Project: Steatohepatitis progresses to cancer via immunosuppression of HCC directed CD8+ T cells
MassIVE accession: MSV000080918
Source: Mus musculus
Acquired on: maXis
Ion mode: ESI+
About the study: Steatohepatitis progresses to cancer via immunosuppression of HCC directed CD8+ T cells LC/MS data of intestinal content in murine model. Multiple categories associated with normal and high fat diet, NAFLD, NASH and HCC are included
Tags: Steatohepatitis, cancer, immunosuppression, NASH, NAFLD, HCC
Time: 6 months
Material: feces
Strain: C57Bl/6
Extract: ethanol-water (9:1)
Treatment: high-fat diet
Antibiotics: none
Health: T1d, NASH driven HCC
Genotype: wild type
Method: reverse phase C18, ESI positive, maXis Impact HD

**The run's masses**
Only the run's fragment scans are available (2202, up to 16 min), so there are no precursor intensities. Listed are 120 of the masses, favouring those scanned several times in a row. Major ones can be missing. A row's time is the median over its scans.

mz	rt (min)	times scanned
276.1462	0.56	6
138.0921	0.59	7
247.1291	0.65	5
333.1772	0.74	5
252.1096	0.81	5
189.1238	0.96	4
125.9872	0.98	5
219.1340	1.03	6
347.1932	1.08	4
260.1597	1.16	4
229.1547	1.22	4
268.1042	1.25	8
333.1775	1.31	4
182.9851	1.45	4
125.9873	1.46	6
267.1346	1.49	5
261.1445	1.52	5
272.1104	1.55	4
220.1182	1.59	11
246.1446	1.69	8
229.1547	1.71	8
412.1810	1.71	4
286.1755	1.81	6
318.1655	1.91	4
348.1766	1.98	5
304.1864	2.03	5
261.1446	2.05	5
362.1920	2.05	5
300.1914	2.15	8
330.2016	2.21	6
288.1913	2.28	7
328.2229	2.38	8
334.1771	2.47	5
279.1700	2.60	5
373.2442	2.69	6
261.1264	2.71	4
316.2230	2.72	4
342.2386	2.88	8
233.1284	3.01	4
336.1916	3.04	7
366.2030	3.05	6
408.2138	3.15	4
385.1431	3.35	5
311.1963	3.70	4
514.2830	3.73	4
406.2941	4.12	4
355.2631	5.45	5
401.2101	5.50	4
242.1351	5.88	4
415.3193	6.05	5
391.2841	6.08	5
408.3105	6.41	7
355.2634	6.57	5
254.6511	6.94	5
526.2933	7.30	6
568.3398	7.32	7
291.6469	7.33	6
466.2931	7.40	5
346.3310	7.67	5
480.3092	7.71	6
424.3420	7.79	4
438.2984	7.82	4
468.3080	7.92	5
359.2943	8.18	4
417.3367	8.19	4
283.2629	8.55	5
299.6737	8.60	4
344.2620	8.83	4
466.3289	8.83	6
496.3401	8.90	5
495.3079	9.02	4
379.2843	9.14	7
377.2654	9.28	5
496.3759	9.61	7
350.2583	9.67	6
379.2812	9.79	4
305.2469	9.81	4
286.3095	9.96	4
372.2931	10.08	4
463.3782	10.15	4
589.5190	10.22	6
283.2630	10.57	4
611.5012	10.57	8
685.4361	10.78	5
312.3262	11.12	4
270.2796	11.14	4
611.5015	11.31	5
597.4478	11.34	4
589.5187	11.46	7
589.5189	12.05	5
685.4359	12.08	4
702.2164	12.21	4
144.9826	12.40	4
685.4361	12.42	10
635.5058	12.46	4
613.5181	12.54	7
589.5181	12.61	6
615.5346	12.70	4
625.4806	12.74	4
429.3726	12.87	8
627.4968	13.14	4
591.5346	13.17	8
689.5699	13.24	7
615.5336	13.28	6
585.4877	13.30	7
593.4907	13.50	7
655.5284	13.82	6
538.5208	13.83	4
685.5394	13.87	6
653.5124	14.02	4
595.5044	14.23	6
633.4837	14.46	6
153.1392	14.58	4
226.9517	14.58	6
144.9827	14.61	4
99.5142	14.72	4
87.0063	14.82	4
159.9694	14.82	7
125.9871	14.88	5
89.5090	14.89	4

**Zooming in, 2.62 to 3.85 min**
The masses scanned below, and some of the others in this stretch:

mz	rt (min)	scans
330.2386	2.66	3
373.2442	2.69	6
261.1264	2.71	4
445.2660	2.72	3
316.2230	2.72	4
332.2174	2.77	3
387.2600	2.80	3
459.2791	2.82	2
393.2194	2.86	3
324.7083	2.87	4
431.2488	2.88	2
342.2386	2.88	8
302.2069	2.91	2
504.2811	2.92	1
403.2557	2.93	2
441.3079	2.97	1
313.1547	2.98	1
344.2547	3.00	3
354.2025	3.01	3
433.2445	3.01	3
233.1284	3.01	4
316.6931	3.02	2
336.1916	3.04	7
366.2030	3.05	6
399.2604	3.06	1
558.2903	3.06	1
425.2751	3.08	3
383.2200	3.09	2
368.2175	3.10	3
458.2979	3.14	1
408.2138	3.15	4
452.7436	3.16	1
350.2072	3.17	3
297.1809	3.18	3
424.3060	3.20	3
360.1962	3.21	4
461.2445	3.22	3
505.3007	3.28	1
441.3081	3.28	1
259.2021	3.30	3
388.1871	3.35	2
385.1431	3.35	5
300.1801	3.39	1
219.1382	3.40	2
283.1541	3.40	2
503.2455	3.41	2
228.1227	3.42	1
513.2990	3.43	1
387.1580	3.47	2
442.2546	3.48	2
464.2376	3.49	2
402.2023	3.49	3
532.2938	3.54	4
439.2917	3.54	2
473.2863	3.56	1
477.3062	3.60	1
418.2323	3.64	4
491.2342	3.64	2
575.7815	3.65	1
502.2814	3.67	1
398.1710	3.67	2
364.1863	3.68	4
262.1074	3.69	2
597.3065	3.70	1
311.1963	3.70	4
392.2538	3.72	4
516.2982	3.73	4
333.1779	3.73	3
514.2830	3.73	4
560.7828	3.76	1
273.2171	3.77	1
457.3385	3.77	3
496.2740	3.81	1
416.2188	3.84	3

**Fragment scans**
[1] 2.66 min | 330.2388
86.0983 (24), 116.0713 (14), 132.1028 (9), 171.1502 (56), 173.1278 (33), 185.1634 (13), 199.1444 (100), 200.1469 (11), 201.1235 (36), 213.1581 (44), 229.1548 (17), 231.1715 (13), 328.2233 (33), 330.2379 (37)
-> C16H32N3O4+; most likely C16H31N3O4 as [M+H]+. No structure assigned.
Assigned peaks:
- 116.0713 = C5H10NO2+
- 132.1028 = C6H14NO2+
- 171.1502 = C9H19N2O+
- 199.1444 = C10H19N2O2+
- 201.1235 = C9H17N2O3+
- 229.1548 = C11H21N2O3+
- 231.1715 = C11H23N2O3+ (loss of C5H9NO)
- 330.2379 = C16H32N3O4+ (precursor)

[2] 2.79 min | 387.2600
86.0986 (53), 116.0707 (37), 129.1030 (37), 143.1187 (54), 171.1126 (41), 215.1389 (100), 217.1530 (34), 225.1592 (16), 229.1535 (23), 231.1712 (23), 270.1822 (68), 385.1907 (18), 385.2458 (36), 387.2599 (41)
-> C18H35N4O5+; most likely C18H34N4O5 as [M+H]+. No structure assigned. Likely class: Polypeptides.
Assigned peaks:
- 116.0707 = C5H10NO2+
- 129.1030 = C6H13N2O+
- 143.1187 = C7H15N2O+
- 171.1126 = C8H15N2O2+
- 215.1389 = C10H19N2O3+
- 231.1712 = C11H23N2O3+
- 270.1822 = C13H24N3O3+
- 387.2599 = C18H35N4O5+ (precursor)

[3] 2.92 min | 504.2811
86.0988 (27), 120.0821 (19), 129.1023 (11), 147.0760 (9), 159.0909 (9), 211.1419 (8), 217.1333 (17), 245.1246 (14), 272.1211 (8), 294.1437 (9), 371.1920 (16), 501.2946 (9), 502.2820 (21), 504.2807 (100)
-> Ion formula probably C25H38N5O6+.
Assigned peaks:
- 120.0821 = C8H10N+
- 129.1023 = C6H13N2O+
- 147.0760 = C5H11N2O3+
- 217.1333 = C13H17N2O+
- 245.1246 = C9H17N4O4+
- 272.1211 = C20H16O+•
- 371.1920 = C16H27N4O6+
- 504.2807 = C25H38N5O6+ (precursor)

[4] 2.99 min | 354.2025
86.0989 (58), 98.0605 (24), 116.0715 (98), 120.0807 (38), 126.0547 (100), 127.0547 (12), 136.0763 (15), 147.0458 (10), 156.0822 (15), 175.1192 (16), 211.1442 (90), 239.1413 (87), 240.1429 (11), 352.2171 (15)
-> C17H28N3O5+; most likely C17H27N3O5 as [M+H]+. No structure assigned.
Structure candidates for C17H27N3O5 [M+H]+, most likely first:
- CCC(C)C(NC(=O)C1CCCN1C=O)C(=O)N1CCCC1C(=O)O (in silico), p=0.12
- CC(C)CC(NC(=O)C1CCCN1C=O)C(=O)N1CCCC1C(=O)O (in silico), p=0.06
- other, p=0.82
Assigned peaks:
- 98.0605 = C5H8NO+
- 116.0715 = C5H10NO2+
- 120.0807 = C8H10N+
- 126.0547 = C6H8NO2+
- 127.0547 = C10H7+
- 136.0763 = C8H10NO+
- 211.1442 = C11H19N2O2+
- 239.1413 = C15H17N3+•

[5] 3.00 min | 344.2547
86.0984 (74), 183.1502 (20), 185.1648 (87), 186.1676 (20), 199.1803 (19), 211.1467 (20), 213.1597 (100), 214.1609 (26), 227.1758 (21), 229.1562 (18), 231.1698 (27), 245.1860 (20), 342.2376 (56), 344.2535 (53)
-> C17H34N3O4+; most likely C17H33N3O4 as [M+H]+. No structure assigned.
Assigned peaks:
- 183.1502 = C10H19N2O+
- 185.1648 = C10H21N2O+
- 199.1803 = C11H23N2O+
- 213.1597 = C11H21N2O2+
- 227.1758 = C12H23N2O2+
- 229.1562 = C11H21N2O3+
- 231.1698 = C11H23N2O3+
- 245.1860 = C12H25N2O3+ (loss of C5H9NO)
- 344.2535 = C17H34N3O4+ (precursor)

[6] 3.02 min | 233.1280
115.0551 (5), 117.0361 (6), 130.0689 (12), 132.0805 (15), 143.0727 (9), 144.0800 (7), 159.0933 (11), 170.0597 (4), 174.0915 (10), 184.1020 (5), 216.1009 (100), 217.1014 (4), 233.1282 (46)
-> Ion formula C13H17N2O2+; adduct and structure open. This scan alone may not settle the call.

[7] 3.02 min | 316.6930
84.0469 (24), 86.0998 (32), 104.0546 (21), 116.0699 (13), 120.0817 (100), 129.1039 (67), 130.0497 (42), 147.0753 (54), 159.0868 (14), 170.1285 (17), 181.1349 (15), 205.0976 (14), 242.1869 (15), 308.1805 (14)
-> Unknown.

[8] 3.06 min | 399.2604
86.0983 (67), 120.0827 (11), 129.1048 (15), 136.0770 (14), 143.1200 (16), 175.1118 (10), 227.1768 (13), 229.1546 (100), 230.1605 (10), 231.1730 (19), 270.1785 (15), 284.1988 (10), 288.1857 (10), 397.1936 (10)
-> Ion formula probably C19H35N4O5+.
Assigned peaks:
- 136.0770 = C8H10NO+
- 175.1118 = C12H15O+
- 227.1768 = C12H23N2O2+
- 229.1546 = C11H21N2O3+
- 231.1730 = C14H21N3+•

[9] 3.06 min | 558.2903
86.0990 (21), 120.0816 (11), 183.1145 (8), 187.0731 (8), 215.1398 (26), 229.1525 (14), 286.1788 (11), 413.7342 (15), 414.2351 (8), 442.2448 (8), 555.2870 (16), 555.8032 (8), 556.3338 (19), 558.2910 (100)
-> Ion formula probably C26H41N5NaO7+. This ion alone may not settle the call.

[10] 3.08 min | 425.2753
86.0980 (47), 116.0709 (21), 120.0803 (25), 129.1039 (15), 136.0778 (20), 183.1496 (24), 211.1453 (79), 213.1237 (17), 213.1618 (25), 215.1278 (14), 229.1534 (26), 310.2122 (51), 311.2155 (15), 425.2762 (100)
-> C21H37N4O5+; most likely C21H36N4O5 as [M+H]+. No structure assigned.
Structure candidates for C21H36N4O5 [M+H]+, most likely first:
- CC(C)CC(N)C(=O)N1CCCC1C(=O)NC(C(=O)N1CCCC1C(=O)O)C(C)C (in silico), p=0.09
- CCC(C)C(N)C(=O)N1CCCC1C(=O)NC(C(=O)N1CCCC1C(=O)O)C(C)C (in silico), p=0.03
- other, p=0.88
Assigned peaks:
- 116.0709 = C5H10NO2+
- 120.0803 = C8H10N+
- 183.1496 = C10H19N2O+
- 211.1453 = C11H19N2O2+
- 213.1237 = C10H17N2O3+
- 215.1278 = C11H19O4+
- 310.2122 = C16H28N3O3+
- 425.2762 = C21H37N4O5+ (precursor)

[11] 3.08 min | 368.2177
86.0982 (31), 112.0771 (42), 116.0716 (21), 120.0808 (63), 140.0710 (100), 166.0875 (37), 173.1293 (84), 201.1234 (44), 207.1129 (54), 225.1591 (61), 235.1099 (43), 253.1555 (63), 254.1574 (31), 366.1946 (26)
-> C18H30N3O5+; most likely C18H29N3O5 as [M+H]+. No structure assigned. Likely class: Polypeptides.
Structure candidates for C18H29N3O5 [M+H]+, most likely first:
- CCC(C)C(NC(=O)C1CCCN1C(C)=O)C(=O)N1CCCC1C(=O)O (in silico), p=0.09
- CC(=O)N1CCCC1C(=O)NC(CC(C)C)C(=O)N1CCCC1C(=O)O (in silico), p=0.08
- other, p=0.83
Assigned peaks:
- 116.0716 = C5H10NO2+
- 120.0808 = C8H10N+
- 140.0710 = C7H10NO2+
- 166.0875 = C9H12NO2+
- 173.1293 = C8H17N2O2+
- 201.1234 = C9H17N2O3+
- 207.1129 = C11H15N2O2+
- 235.1099 = C15H13N3+•
- 253.1555 = C13H21N2O3+

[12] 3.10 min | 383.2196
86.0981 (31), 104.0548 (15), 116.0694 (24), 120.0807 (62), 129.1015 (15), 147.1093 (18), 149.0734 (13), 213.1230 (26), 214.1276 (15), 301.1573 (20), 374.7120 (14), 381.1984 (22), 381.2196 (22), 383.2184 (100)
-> Small ions: 120.0807 C8H10N+. Often a marker: 120.0807 (phenylalanine immonium); isomers are possible.

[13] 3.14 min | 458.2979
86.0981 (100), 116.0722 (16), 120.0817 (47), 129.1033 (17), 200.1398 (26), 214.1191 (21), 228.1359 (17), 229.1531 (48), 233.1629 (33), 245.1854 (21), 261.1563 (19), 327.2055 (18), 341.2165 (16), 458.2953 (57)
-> Small ions: 129.1033 C6H13N2O+, 120.0817 C8H10N+. Often a marker: 120.0817 (phenylalanine immonium); isomers are possible.

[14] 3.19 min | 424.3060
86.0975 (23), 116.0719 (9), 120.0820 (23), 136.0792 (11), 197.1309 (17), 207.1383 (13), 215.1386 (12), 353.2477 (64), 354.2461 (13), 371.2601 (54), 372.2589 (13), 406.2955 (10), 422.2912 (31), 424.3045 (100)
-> Ion formula C24H42NO5+; adduct and structure open.
Assigned peaks:
- 207.1383 = C13H19O2+
- 353.2477 = C24H33O2+
- 371.2601 = C24H35O3+ (loss of 2 H2O + NH3)
- 406.2955 = C24H40NO4+ (loss of H2O)
- 424.3045 = C24H42NO5+ (precursor)

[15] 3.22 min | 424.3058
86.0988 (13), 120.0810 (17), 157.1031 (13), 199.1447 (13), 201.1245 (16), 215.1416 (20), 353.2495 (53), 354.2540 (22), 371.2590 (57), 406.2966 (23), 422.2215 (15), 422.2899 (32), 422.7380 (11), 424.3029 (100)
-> Neutral losses: H2O to 406.2966. Small ions: 120.0810 C8H10N+. Often a marker: 120.0810 (phenylalanine immonium); isomers are possible.

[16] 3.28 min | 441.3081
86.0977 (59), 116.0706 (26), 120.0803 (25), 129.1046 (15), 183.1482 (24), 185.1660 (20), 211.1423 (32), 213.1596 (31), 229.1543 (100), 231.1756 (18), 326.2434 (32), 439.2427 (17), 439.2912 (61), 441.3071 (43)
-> C22H41N4O5+; most likely C22H40N4O5 as [M+H]+. No structure assigned.
Assigned peaks:
- 116.0706 = C5H10NO2+
- 120.0803 = C8H10N+
- 185.1660 = C10H21N2O+
- 213.1596 = C11H21N2O2+
- 229.1543 = C11H21N2O3+
- 231.1756 = C16H23O+
- 326.2434 = C17H32N3O3+
- 441.3071 = C22H41N4O5+ (precursor)

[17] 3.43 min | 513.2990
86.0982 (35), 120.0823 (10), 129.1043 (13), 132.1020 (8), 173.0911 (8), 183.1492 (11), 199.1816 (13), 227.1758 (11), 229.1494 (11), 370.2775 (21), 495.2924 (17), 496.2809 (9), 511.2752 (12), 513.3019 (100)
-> Unassigned.

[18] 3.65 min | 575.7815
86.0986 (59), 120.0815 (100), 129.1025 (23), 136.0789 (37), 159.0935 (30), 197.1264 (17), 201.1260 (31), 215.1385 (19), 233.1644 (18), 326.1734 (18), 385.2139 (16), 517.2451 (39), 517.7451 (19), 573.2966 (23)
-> Small ions: 129.1025 C6H13N2O+, 120.0815 C8H10N+. Often a marker: 120.0815 (phenylalanine immonium); isomers are possible.

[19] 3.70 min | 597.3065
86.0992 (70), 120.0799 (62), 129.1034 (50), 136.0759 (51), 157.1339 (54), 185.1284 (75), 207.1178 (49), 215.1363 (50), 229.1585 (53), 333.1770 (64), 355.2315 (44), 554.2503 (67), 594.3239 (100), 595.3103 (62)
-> Small ions: 157.1339 C8H17N2O+, 129.1034 C6H13N2O+.

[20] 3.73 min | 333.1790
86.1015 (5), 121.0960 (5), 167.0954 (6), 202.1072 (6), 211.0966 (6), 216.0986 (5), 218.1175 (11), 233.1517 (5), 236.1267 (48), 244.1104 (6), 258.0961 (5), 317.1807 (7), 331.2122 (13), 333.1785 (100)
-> Ion formula probably C16H26N2NaO4+.
Assigned peaks:
- 167.0954 = C9H13NO2+•
- 202.1072 = C9H16NO4+
- 211.0966 = C11H15O4+
- 218.1175 = C13H16NO2+
- 233.1517 = C13H22NaO2+
- 236.1267 = C11H19NNaO3+ (loss of C5H7NO)
- 333.1785 = C16H26N2NaO4+ (precursor)

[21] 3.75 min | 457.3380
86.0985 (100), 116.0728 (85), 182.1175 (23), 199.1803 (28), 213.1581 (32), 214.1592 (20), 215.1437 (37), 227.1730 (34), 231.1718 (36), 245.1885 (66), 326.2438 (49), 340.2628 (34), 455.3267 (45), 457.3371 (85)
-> Ion formula probably C23H45N4O5+. This scan alone may not settle the call.

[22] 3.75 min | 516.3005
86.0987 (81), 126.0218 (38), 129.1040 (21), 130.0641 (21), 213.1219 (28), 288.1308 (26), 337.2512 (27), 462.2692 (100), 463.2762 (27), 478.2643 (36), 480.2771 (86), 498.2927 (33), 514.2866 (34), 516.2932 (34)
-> Ion formula C26H46NO7S+; adduct and structure open.

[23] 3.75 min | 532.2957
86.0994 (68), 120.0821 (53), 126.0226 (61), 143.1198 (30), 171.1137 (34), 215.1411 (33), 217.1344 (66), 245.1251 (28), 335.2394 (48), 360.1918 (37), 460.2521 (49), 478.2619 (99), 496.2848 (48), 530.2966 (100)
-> Ion formula probably C26H46NO8S+. This scan alone may not settle the call.

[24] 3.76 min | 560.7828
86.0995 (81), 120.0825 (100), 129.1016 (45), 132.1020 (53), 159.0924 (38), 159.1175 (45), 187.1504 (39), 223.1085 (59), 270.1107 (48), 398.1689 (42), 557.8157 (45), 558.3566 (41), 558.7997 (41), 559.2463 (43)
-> Small ions: 159.1175 C12H15+, 159.0924 C10H11N2+. Often a marker: 159.0924 (tryptophan immonium); isomers are possible.

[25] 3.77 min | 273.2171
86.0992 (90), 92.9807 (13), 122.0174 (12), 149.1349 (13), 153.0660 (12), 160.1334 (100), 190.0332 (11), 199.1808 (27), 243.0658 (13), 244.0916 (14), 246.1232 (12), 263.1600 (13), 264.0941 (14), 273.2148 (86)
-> No confident match or formula.

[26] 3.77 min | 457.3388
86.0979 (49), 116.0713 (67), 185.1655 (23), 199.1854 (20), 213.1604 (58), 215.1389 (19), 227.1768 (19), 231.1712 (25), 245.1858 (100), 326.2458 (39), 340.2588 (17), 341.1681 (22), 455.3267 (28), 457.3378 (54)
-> Tentatively CCC(C)C(NC(=O)C(CC(C)C)NC(=O)C(N)C(C)C)C(=O)NC(CC(C)C)C(=O)O or a related isomer (C23H44N4O5, [M+H]+).
Assigned peaks:
- 116.0713 = C5H10NO2+
- 185.1655 = C10H21N2O+
- 213.1604 = C11H21N2O2+
- 215.1389 = C10H19N2O3+
- 227.1768 = C12H23N2O2+
- 231.1712 = C11H23N2O3+
- 245.1858 = C12H25N2O3+
- 340.2588 = C18H34N3O3+
- 457.3378 = C23H45N4O5+ (precursor)

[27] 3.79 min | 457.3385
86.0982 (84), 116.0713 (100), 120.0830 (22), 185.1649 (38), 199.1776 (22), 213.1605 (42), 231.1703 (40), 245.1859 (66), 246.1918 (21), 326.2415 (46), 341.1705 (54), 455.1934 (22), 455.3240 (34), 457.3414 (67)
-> Ion formula probably C23H45N4O5+.

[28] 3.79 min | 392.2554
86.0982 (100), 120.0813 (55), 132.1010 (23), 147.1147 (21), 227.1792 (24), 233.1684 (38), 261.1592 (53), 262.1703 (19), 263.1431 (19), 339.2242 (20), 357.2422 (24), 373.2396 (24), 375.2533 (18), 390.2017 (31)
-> Ion formula probably C21H34N3O4+.

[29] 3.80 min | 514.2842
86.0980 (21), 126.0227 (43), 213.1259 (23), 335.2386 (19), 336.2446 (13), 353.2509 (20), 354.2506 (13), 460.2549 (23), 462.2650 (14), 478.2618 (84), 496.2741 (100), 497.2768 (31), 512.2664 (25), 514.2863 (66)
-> C26H44NO7S+; most likely C26H43NO7S as [M+H]+. No structure assigned. Likely class: Steroids and steroid derivatives.
Structure candidates for C26H43NO7S [M+H]+, most likely first:
- CC(CCC(=O)NCCS(=O)(=O)O)C1CCC2C3C(=O)C(O)C4CC(O)CCC4(C)C3CCC12C (in silico), p=0.11
- 7-oxo-taurodeoxycholate, CC(CCC(=O)NCCS(=O)(=O)O)C1CCC2C3C(=O)CC4CC(O)CCC4(C)C3CC(O)C12C, p=0.09
- other, p=0.80
Assigned peaks:
- 126.0227 = C2H8NO3S+
- 335.2386 = C24H31O+
- 336.2446 = C24H32O+•
- 353.2509 = C21H37O2S+
- 354.2506 = C16H36NO7+
- 460.2549 = C26H38NO4S+ (loss of 3 H2O)
- 478.2618 = C26H40NO5S+ (loss of 2 H2O)
- 496.2741 = C26H42NO6S+ (loss of H2O)
- 514.2863 = C26H44NO7S+ (precursor)

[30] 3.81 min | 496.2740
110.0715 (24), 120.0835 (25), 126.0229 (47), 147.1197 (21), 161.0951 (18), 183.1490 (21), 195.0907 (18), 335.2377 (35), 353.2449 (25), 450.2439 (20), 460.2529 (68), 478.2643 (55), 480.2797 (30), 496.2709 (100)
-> Neutral losses: H2O to 478.2643, 2 H2O to 460.2529. Small ions: 110.0715 C5H8N3+. Often a marker: 110.0715 (histidine immonium); isomers are possible.

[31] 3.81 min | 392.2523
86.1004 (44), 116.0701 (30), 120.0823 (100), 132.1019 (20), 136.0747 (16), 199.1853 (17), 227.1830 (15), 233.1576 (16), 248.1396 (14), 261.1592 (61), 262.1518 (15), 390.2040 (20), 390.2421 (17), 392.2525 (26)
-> Ion formula probably C21H34N3O4+. This scan alone may not settle the call. Some main peaks are unassigned, so the spectrum may be mixed.

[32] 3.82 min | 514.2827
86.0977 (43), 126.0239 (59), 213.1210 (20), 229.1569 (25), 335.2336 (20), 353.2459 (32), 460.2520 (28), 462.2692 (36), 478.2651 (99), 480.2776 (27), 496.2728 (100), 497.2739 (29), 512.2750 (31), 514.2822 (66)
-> Ion formula C26H44NO7S+; adduct and structure open. This ion alone may not settle the call.

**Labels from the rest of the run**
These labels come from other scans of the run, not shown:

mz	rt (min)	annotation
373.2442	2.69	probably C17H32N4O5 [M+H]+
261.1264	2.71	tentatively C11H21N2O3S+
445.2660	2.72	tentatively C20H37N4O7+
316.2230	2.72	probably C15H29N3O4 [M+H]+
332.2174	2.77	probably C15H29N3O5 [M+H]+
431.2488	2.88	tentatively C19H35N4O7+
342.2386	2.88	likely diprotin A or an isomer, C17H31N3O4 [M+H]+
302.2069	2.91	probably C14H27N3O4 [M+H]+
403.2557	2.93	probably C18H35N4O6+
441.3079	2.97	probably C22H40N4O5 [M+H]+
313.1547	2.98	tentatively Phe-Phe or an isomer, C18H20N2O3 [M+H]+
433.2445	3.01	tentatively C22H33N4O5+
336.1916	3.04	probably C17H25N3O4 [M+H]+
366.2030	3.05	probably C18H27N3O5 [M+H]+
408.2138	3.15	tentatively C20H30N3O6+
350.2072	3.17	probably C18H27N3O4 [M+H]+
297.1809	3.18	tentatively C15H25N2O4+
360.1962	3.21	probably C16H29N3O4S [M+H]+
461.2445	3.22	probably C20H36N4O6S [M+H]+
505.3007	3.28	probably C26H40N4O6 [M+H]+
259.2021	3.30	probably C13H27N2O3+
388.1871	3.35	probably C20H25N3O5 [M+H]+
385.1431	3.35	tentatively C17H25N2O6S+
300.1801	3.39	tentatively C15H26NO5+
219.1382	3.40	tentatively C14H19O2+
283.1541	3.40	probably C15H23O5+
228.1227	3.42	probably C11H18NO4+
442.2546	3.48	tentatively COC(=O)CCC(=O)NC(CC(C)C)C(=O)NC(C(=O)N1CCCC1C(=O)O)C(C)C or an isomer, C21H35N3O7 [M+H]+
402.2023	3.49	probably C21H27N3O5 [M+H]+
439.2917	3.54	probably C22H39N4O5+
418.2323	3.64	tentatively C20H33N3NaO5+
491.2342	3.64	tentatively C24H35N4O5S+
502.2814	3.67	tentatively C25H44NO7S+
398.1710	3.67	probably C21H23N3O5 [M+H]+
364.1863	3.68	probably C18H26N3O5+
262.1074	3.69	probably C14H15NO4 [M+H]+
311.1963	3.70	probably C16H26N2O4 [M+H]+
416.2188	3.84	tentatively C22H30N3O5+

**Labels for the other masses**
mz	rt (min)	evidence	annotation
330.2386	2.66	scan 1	probably C16H31N3O4 [M+H]+
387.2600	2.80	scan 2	probably C18H34N4O5 [M+H]+
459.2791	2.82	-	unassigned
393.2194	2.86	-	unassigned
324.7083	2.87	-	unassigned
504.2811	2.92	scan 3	tentatively C25H38N5O6+
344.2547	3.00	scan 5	probably C17H33N3O4 [M+H]+
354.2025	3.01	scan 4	probably C17H27N3O5 [M+H]+
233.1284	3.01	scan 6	probably C13H17N2O2+
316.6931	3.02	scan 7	unassigned
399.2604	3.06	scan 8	tentatively C19H35N4O5+
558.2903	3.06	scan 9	tentatively C26H41N5NaO7+
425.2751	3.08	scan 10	probably C21H36N4O5 [M+H]+
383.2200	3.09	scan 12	unassigned
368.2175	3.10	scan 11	probably C18H29N3O5 [M+H]+
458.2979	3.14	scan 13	unassigned
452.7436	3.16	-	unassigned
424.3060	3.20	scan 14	C24H42NO5+
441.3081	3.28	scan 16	probably C22H40N4O5 [M+H]+
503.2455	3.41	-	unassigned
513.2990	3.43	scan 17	unassigned
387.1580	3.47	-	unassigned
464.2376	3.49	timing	probably [M+Na]+ of the molecule that gives 442.2546 (C21H35N3O7)
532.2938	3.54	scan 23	tentatively C26H46NO8S+
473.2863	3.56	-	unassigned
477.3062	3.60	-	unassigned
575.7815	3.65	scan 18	unassigned
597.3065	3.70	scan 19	unassigned
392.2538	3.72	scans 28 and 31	tentatively C21H34N3O4+
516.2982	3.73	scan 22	probably C26H46NO7S+
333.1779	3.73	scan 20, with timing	probably [M+Na]+ of the molecule that gives 311.1963 (C16H26N2O4)
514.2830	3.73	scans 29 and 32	probably C26H43NO7S [M+H]+
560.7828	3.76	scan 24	unassigned
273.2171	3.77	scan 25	unassigned
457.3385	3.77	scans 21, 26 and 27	tentatively CCC(C)C(NC(=O)C(CC(C)C)NC(=O)C(N)C(C)C)C(=O)NC(CC(C)C)C(=O)O or an isomer, C23H44N4O5 [M+H]+
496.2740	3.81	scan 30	unassigned

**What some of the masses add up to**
- At 3.48 min, 2 masses probably come from one molecule, tentatively COC(=O)CCC(=O)NC(CC(C)C)C(=O)NC(C(=O)N1CCCC1C(=O)O)C(C)C or an isomer (C21H35N3O7): 442.2546 [M+H]+ and 464.2376 [M+Na]+.
- At 3.70 min, 2 masses probably come from one molecule, C16H26N2O4: 311.1963 [M+H]+ and 333.1779 [M+Na]+.